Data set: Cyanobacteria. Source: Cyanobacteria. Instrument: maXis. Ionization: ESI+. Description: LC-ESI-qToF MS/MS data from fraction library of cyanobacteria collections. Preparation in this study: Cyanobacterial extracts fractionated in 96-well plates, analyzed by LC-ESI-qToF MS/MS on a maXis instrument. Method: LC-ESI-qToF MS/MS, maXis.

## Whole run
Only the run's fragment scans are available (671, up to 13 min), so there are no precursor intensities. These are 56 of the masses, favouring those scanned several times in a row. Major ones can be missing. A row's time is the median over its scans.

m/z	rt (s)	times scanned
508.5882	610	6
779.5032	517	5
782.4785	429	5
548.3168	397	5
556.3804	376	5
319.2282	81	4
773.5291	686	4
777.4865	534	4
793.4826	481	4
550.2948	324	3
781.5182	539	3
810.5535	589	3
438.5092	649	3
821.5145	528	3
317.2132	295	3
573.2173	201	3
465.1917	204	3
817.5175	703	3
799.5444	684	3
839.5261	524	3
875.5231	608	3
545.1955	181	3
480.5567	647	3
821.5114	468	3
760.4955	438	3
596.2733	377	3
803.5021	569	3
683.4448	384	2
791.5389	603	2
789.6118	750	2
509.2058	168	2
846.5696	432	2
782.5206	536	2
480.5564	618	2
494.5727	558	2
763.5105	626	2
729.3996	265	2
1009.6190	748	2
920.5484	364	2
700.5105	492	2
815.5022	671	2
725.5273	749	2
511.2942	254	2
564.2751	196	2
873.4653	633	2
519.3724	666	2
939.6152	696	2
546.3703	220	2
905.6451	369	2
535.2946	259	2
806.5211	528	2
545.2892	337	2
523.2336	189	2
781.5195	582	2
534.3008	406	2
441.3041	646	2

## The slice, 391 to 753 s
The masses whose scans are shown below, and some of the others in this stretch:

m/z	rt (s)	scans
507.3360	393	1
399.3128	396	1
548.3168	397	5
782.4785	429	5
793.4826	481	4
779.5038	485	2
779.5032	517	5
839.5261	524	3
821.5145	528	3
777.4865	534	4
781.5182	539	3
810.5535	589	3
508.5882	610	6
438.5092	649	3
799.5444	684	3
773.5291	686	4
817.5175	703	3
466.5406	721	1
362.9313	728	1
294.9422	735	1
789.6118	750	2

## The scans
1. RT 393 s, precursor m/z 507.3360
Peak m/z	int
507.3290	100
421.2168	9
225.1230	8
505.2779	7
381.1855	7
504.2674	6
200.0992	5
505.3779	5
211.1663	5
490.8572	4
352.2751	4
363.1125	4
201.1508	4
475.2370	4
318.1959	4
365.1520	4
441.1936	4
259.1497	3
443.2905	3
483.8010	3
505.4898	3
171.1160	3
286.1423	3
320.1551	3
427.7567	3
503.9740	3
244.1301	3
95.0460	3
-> Ion formula probably C29H47O7+. This scan alone may not settle the call.

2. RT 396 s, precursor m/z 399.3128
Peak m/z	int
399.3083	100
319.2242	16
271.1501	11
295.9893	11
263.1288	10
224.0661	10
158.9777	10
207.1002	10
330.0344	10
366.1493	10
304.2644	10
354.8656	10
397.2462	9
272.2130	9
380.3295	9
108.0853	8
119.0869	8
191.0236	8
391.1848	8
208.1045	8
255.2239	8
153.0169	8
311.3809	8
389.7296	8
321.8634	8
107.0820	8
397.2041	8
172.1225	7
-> Ion formula probably C21H44NaO5+. Another ion of the same compound would help confirm this.

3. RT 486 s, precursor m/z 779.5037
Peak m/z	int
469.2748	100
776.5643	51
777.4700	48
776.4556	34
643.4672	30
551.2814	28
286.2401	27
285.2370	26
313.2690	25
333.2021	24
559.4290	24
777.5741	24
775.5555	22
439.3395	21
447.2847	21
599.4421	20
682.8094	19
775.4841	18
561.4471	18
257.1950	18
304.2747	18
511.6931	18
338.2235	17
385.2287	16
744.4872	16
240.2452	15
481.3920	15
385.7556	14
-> Ion formula probably C42H77KO8P+. Another ion of the same compound would help confirm this. Estimated probability 0.52.
Peak assignments: 439.3395 C26H47O5+ | 333.2021 C20H29O4+

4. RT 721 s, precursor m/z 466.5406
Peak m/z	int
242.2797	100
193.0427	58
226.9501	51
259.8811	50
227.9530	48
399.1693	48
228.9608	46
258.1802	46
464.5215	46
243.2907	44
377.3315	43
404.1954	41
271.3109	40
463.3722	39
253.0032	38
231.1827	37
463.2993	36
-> Ion formula probably C32H68N+. This scan alone may not settle the call.

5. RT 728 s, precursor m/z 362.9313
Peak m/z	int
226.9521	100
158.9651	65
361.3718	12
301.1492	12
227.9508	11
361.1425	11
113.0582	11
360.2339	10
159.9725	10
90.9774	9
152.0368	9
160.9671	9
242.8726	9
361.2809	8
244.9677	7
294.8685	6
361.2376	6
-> Likely inorganic or metal-containing ion. Estimated probability 0.80.

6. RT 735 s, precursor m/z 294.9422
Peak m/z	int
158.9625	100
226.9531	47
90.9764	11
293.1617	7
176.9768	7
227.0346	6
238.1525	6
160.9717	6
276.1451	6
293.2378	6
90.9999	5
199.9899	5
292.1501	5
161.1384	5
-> Likely salt cluster ion. This scan alone may not settle the call. Estimated probability 0.58.

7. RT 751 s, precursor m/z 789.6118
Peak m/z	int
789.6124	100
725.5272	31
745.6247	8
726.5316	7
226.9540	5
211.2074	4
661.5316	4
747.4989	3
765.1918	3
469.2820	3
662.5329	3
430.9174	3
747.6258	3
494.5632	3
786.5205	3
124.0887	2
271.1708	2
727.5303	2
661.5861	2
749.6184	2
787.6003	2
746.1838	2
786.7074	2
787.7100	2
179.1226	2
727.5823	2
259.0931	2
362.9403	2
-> Ion formula probably C43H86N2O8P+. Another ion of the same compound would help confirm this. Estimated probability 0.61.
Peak assignments: 789.6124 C43H86N2O8P+ precursor | 745.6247 C42H86N2O6P+ | 494.5632 C34H72N+ | 271.1708 C18H23O2+ | 211.2074 C14H27O+

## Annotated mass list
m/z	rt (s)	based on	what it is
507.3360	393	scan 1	tentatively C29H47O7+, in a PEG-type series, so probably a contaminant
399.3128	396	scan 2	tentatively C21H44NaO5+
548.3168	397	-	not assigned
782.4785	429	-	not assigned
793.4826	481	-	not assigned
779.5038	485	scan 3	tentatively C42H77KO8P+
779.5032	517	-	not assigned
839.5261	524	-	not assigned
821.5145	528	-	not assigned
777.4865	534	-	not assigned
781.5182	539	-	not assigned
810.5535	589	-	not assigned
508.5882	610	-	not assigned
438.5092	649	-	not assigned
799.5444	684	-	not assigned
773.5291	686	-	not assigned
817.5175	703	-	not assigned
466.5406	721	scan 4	tentatively C32H68N+
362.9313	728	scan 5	probably an inorganic or metal-containing ion
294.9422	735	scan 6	probably a salt cluster ion
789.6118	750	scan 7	tentatively C43H86N2O8P+